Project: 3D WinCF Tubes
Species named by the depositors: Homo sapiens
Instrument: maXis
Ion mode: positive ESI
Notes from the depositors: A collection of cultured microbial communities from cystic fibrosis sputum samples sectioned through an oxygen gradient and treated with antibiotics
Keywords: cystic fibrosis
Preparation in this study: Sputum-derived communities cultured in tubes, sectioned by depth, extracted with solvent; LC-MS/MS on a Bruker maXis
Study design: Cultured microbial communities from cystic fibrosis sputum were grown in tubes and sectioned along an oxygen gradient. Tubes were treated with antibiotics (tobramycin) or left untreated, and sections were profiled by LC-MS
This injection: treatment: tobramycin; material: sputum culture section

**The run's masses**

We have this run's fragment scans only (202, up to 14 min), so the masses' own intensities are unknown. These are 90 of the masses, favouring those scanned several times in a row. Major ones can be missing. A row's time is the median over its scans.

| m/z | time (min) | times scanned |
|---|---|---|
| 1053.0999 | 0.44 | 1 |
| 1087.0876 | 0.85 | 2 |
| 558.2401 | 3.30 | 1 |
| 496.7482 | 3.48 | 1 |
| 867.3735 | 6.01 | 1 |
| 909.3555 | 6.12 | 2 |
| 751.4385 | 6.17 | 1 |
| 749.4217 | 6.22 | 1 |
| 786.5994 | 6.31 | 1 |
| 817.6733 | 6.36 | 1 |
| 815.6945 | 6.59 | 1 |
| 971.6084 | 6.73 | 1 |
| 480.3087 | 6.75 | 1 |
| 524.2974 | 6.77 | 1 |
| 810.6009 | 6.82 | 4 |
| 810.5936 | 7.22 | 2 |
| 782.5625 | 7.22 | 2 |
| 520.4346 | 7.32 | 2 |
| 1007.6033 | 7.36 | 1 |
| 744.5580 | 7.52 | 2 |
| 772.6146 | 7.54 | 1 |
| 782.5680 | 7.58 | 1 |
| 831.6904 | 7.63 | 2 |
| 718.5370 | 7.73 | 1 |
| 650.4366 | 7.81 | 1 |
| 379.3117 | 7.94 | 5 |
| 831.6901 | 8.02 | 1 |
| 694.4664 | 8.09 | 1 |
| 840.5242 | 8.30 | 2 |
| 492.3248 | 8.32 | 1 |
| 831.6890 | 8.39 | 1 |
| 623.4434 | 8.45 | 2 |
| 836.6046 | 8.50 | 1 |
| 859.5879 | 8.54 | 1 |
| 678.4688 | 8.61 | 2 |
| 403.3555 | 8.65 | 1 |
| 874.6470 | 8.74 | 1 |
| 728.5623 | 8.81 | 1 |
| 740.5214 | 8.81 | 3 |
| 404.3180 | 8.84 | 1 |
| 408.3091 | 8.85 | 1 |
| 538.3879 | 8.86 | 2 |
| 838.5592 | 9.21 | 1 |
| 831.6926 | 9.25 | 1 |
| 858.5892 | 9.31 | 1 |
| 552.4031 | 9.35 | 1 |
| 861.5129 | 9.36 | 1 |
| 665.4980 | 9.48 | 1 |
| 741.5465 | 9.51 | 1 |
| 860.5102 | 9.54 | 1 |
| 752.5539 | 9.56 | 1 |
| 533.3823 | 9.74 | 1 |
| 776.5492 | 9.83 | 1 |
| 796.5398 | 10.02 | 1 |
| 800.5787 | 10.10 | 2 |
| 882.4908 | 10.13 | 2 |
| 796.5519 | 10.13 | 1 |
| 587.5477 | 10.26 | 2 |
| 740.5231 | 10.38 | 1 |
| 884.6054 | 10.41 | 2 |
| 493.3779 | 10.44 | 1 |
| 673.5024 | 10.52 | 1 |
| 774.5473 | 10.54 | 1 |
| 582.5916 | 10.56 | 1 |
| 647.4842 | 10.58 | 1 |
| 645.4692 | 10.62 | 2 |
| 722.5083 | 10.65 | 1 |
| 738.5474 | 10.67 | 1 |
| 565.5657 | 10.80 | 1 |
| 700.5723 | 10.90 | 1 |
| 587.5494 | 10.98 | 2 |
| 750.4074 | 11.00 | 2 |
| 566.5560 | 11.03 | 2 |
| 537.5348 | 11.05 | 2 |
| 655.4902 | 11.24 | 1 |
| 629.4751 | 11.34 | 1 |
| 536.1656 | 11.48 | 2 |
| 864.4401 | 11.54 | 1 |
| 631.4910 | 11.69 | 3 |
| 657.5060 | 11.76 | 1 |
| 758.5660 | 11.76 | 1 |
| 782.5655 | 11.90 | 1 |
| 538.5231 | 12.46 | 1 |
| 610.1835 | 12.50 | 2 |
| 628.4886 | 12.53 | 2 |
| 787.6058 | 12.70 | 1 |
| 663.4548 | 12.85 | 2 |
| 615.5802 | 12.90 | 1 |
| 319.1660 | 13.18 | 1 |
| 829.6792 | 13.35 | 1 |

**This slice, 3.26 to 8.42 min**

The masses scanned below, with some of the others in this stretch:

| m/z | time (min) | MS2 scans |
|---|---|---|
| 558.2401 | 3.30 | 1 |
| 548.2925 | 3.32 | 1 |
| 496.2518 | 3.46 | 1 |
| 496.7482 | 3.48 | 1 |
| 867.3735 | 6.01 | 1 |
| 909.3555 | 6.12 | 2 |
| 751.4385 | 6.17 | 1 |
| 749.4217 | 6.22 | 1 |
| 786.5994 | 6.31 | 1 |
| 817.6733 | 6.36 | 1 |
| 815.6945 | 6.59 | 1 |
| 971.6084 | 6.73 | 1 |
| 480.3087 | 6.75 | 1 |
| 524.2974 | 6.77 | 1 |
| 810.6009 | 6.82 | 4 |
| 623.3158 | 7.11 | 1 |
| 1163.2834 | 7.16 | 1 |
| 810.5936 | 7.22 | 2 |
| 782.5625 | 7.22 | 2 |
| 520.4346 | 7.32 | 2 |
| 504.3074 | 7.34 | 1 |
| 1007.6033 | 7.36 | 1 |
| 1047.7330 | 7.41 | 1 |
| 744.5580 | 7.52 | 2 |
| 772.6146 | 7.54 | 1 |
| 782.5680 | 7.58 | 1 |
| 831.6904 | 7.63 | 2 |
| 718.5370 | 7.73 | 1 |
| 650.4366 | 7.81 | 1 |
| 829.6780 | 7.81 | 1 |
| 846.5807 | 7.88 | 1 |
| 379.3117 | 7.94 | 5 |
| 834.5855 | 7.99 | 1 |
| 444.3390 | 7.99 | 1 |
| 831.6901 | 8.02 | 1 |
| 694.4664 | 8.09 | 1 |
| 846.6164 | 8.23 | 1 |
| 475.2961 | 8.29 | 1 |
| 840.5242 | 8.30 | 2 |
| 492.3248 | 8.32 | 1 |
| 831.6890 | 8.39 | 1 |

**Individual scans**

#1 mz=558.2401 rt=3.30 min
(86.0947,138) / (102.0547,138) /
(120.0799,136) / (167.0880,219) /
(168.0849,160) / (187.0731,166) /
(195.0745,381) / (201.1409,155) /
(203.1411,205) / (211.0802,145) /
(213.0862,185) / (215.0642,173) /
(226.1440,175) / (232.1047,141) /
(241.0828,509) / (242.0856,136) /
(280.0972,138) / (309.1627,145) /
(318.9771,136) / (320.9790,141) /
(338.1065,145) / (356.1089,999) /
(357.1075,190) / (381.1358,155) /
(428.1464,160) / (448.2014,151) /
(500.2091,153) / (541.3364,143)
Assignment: Small ions: 102.0547 C4H8NO2+.

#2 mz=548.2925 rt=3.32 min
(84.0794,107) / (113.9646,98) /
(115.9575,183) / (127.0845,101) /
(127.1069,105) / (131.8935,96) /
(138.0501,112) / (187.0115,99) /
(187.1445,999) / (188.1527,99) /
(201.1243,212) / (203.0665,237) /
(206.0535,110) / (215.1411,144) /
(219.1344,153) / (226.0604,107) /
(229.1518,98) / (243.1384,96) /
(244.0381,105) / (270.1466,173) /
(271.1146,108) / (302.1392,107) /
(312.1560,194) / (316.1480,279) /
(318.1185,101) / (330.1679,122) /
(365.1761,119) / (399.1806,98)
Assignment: Small ions: 84.0794 C5H10N+.

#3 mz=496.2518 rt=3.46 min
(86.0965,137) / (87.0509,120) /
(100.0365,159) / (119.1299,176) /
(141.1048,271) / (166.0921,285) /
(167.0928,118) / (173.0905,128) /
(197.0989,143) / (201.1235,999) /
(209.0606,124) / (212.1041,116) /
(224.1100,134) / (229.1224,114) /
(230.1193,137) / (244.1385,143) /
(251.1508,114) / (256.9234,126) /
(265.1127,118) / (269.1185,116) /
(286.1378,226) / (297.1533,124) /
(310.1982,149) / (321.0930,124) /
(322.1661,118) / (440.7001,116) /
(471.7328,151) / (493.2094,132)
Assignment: Small ions: 119.1299 C4H15N4+, 86.0965 C5H12N+.

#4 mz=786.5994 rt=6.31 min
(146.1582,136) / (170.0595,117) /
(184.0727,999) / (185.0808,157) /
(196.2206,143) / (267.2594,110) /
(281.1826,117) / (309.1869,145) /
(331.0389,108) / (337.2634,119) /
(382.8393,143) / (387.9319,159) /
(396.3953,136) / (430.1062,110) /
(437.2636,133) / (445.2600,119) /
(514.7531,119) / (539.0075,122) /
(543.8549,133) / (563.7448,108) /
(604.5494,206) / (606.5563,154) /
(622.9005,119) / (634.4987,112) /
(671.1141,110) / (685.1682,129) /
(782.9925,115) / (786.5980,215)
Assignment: PC 36:2, C44H84NO8P, [M+H]+; phosphatidylcholine by its class-specific fragments. Only the total of carbons and double bonds is known.
Peak assignments: 170.0595 C11H8NO+; 185.0808 C9H13O4+; 437.2636 C21H42O7P+; 786.5980 C44H85NO8P+ (precursor)

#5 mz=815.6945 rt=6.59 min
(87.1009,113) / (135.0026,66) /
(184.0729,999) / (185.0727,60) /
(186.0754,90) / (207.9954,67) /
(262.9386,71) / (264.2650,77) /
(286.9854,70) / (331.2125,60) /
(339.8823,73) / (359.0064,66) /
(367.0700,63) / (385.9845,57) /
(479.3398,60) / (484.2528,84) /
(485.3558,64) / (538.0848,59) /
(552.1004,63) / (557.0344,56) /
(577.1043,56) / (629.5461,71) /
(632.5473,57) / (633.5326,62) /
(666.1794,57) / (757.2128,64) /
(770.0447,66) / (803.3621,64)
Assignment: Likely the lipid SM 42:1;O2 (C47H95N2O6P, [M+H]+). Estimated probability 0.75.
Peak assignments: 633.5326 C35H74N2O5P+

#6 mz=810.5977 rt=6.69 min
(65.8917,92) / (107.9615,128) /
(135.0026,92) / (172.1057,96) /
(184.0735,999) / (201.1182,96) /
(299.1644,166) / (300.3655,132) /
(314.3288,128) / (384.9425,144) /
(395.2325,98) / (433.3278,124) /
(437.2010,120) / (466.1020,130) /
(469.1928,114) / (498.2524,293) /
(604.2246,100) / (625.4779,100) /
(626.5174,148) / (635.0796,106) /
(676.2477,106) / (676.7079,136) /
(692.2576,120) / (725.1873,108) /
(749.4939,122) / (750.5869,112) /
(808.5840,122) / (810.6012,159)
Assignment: Lipid: PC 38:4 (C46H84NO8P, [M+H]+).
Peak assignments: 299.1644 C19H23O3+; 433.3278 C27H45O4+; 625.4779 C33H70O8P+; 810.6012 C46H85NO8P+ (precursor)

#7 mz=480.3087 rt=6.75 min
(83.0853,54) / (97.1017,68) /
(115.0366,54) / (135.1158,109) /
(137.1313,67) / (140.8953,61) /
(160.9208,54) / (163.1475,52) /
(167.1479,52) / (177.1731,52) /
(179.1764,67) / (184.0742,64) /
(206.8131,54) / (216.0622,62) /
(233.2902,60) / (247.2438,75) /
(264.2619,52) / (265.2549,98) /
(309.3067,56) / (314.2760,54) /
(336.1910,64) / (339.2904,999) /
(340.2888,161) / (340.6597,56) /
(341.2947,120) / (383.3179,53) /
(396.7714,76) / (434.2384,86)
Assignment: Ion formula C23H47NO7P+; adduct and structure open. Estimated probability 0.99.
Peak assignments: 83.0853 C6H11+; 97.1017 C7H13+; 135.1158 C10H15+; 137.1313 C10H17+; 163.1475 C12H19+; 216.0622 C5H15NO6P+; 336.1910 C15H31NO5P+; 339.2904 C21H39O3+

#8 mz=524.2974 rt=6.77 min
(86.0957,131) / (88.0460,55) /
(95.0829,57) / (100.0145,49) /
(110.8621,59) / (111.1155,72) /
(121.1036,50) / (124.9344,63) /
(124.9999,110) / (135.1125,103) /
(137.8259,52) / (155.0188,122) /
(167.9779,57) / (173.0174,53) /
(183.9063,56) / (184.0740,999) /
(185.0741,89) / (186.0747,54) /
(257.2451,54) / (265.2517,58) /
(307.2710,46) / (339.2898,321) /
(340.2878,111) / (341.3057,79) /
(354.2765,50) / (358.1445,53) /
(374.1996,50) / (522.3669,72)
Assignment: Ion C24H47NO9P+, likely [M+H]+ of C24H46NO9P; structure open. Estimated probability 0.74.
Peak assignments: 86.0957 C5H12N+; 111.1155 C8H15+; 124.9999 C2H6O4P+; 186.0747 C8H12NO4+; 257.2451 C16H33O2+; 265.2517 C18H33O+; 339.2898 C21H39O3+; 341.3057 C21H41O3+; 354.2765 C17H41NO4P+

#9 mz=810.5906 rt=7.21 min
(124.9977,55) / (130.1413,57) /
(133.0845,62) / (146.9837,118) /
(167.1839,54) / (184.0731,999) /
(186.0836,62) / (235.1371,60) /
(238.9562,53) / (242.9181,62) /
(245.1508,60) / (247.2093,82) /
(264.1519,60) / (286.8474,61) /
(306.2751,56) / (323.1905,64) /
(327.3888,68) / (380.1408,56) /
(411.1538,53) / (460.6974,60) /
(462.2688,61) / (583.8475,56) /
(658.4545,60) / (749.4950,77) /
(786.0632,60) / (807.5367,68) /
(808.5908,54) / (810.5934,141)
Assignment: Tentative composition C44H86NNaO8P+. Another ion of the same compound would help confirm this. Estimated probability 0.87.
Peak assignments: 146.9837 C4H4O4P+; 306.2751 C18H37NNaO+

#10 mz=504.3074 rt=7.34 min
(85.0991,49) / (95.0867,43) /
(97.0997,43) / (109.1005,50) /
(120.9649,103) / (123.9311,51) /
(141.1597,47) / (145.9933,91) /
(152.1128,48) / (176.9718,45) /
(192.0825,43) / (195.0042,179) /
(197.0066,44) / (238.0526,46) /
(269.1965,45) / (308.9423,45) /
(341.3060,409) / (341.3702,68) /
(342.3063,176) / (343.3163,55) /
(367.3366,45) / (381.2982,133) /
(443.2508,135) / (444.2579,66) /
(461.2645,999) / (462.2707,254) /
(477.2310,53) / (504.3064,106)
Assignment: Ion formula C23H48NNaO7P+; adduct and structure open. Estimated probability 1.00. Class: Glycerophospholipids.
Peak assignments: 97.0997 C7H13+; 109.1005 C8H13+; 341.3060 C21H41O3+; 381.2982 C21H42NaO4+; 443.2508 C21H41NaO6P+ loss of C2H7NO; 461.2645 C21H43NaO7P+ loss of C2H5N; 504.3064 C23H48NNaO7P+ (precursor)

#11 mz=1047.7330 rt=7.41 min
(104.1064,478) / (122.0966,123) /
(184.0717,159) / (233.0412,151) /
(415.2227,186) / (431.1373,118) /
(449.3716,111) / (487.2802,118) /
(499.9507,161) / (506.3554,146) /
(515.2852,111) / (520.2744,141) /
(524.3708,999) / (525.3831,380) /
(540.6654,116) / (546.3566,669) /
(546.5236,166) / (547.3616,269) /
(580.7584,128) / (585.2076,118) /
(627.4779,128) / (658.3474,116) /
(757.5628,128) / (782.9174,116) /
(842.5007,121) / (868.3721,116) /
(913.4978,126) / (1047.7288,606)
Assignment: Ion formula C52H109N2O14P2+; adduct and structure open. A better scan would help confirm this. Much of the strong signal is not assigned to this ion.

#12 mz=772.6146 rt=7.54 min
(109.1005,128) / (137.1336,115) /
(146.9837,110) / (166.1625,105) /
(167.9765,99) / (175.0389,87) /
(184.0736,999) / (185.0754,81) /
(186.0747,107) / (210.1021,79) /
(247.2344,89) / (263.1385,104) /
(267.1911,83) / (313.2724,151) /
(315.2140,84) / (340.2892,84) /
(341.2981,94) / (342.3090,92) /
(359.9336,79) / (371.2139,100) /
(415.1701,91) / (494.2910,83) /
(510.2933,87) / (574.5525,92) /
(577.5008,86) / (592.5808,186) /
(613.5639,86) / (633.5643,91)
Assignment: Tentative composition C44H87NO7P+. A better scan would help confirm this. Estimated probability 0.51.
Peak assignments: 109.1005 C8H13+; 146.9837 C4H4O4P+; 175.0389 C10H7O3+; 186.0747 C8H12NO4+; 263.1385 C12H24O4P+; 313.2724 C19H37O3+; 574.5525 C38H72NO2+; 592.5808 C42H74N+; 613.5639 C38H78O3P+

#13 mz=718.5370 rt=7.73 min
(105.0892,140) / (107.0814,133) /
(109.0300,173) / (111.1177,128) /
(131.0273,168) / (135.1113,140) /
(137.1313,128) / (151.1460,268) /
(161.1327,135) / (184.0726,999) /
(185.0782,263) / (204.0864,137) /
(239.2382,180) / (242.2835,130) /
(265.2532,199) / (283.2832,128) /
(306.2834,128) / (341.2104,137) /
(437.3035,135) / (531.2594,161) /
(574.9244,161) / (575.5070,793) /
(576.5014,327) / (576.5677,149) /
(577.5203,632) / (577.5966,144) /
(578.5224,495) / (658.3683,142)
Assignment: Ion formula C39H77NO8P+; adduct and structure open. Estimated probability 0.95.
Peak assignments: 111.1177 C8H15+; 137.1313 C10H17+; 161.1327 C12H17+; 204.0864 C8H14NO5+; 239.2382 C16H31O+; 242.2835 C16H36N+; 265.2532 C18H33O+; 437.3035 C22H46O6P+; 576.5677 C38H74NO2+; 577.5203 C37H69O4+; 578.5224 C33H73NO4P+

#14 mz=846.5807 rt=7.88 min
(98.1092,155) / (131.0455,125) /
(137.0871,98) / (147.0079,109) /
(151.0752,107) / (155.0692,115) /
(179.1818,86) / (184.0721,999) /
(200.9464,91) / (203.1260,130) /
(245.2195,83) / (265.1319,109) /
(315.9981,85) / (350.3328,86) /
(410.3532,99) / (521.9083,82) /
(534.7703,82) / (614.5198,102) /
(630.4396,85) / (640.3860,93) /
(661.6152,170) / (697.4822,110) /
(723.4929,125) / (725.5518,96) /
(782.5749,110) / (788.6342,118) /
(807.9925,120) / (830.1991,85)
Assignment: Tentative composition C47H86KNO7P+. Another ion of the same compound would help confirm this. Estimated probability 0.59.
Peak assignments: 151.0752 C9H11O2+; 155.0692 C8H11O3+; 203.1260 C10H19O4+; 661.6152 C43H81O4+

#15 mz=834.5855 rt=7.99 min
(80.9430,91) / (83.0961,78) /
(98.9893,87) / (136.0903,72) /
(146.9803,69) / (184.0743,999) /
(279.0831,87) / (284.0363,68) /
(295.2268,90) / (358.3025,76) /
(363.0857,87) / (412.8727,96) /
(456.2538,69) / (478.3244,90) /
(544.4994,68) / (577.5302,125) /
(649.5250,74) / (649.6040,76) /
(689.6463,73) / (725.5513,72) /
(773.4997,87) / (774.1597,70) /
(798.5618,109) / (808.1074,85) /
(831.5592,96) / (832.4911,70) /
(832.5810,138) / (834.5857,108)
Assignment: Tentative composition C44H85NO11P+. Estimated probability 0.58.
Peak assignments: 284.0363 C4H15NO11P+; 295.2268 C18H31O3+; 478.3244 C24H49NO6P+; 798.5618 C44H81NO9P+ loss of 2 H2O

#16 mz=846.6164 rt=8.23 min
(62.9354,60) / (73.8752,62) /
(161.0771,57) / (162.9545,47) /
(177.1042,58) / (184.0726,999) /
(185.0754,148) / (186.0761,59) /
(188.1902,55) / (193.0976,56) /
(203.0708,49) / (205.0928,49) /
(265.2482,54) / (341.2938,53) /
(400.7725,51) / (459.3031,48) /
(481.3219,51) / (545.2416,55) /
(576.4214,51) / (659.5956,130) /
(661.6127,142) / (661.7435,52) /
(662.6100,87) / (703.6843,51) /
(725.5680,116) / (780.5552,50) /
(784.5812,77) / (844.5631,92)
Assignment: Tentative composition C46H89NO10P+. Estimated probability 0.58.
Peak assignments: 193.0976 C8H18O3P+; 203.0708 C12H11O3+; 659.5956 C43H79O4+; 661.6127 C43H81O4+; 725.5680 C39H82O9P+; 780.5552 C44H79NO8P+; 784.5812 C44H83NO8P+ loss of C2H6O2

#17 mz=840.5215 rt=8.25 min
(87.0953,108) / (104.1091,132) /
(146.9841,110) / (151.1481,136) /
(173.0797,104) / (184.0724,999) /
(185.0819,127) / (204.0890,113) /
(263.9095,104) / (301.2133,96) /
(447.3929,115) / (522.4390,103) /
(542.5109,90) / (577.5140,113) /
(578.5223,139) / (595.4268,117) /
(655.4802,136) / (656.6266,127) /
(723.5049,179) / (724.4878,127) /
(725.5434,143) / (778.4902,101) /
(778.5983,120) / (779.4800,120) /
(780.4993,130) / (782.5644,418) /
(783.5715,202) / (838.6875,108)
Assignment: Mass differences fit C2H4O2 to 780.4993. Small ions: 151.1481 C11H19+.

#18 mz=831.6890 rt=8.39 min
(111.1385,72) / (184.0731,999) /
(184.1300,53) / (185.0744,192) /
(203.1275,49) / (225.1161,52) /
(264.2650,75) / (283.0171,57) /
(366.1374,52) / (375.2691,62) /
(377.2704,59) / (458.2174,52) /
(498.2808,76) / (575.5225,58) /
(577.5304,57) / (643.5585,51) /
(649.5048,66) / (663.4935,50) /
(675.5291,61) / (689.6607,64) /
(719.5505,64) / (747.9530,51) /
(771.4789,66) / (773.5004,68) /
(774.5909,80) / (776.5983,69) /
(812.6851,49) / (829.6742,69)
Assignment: Tentative composition C47H96N2O7P+. A better scan would help confirm this. Estimated probability 0.69.
Peak assignments: 203.1275 C10H19O4+; 375.2691 C27H35O+; 675.5291 C38H76O7P+

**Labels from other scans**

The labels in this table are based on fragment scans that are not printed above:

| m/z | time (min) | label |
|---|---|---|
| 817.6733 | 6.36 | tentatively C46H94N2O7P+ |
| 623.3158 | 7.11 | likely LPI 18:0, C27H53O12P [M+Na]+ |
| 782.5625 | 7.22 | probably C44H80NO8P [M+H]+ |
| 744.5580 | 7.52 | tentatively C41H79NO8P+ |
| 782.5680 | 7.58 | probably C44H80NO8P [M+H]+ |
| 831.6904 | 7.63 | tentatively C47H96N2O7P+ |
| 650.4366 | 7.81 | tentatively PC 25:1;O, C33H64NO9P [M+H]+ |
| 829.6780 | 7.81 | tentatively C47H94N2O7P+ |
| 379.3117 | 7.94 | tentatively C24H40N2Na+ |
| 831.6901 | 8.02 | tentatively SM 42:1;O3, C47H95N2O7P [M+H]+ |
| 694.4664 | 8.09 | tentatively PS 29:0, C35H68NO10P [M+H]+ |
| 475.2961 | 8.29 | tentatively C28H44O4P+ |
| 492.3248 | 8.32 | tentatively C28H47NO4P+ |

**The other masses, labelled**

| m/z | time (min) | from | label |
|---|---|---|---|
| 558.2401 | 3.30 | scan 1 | unknown |
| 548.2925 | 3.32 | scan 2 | unknown |
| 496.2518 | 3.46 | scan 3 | unknown |
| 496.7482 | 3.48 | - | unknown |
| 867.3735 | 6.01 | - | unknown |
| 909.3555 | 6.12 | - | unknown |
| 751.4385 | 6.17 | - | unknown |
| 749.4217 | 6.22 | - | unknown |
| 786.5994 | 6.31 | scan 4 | PC 36:2, C44H84NO8P [M+H]+ |
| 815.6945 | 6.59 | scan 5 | likely SM 42:1;O2, C47H95N2O6P [M+H]+ |
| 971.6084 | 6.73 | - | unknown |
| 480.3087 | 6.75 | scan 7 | C23H47NO7P+ |
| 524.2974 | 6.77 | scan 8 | probably C24H46NO9P [M+H]+ |
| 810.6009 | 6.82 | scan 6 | PC 38:4, C46H84NO8P [M+H]+ |
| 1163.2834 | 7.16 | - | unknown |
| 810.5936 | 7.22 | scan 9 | tentatively C44H86NNaO8P+ |
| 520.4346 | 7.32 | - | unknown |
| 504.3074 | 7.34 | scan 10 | C23H48NNaO7P+ |
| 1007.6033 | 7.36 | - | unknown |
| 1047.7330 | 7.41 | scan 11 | probably C52H109N2O14P2+ (the spectrum may be mixed) |
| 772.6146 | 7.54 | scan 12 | tentatively C44H87NO7P+ |
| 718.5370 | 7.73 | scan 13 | C39H77NO8P+ |
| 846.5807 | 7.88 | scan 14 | tentatively C47H86KNO7P+ |
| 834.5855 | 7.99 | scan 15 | tentatively C44H85NO11P+ |
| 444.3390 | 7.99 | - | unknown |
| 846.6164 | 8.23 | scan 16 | tentatively C46H89NO10P+ |
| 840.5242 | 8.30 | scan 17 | unknown |
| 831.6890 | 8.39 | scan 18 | tentatively C47H96N2O7P+ |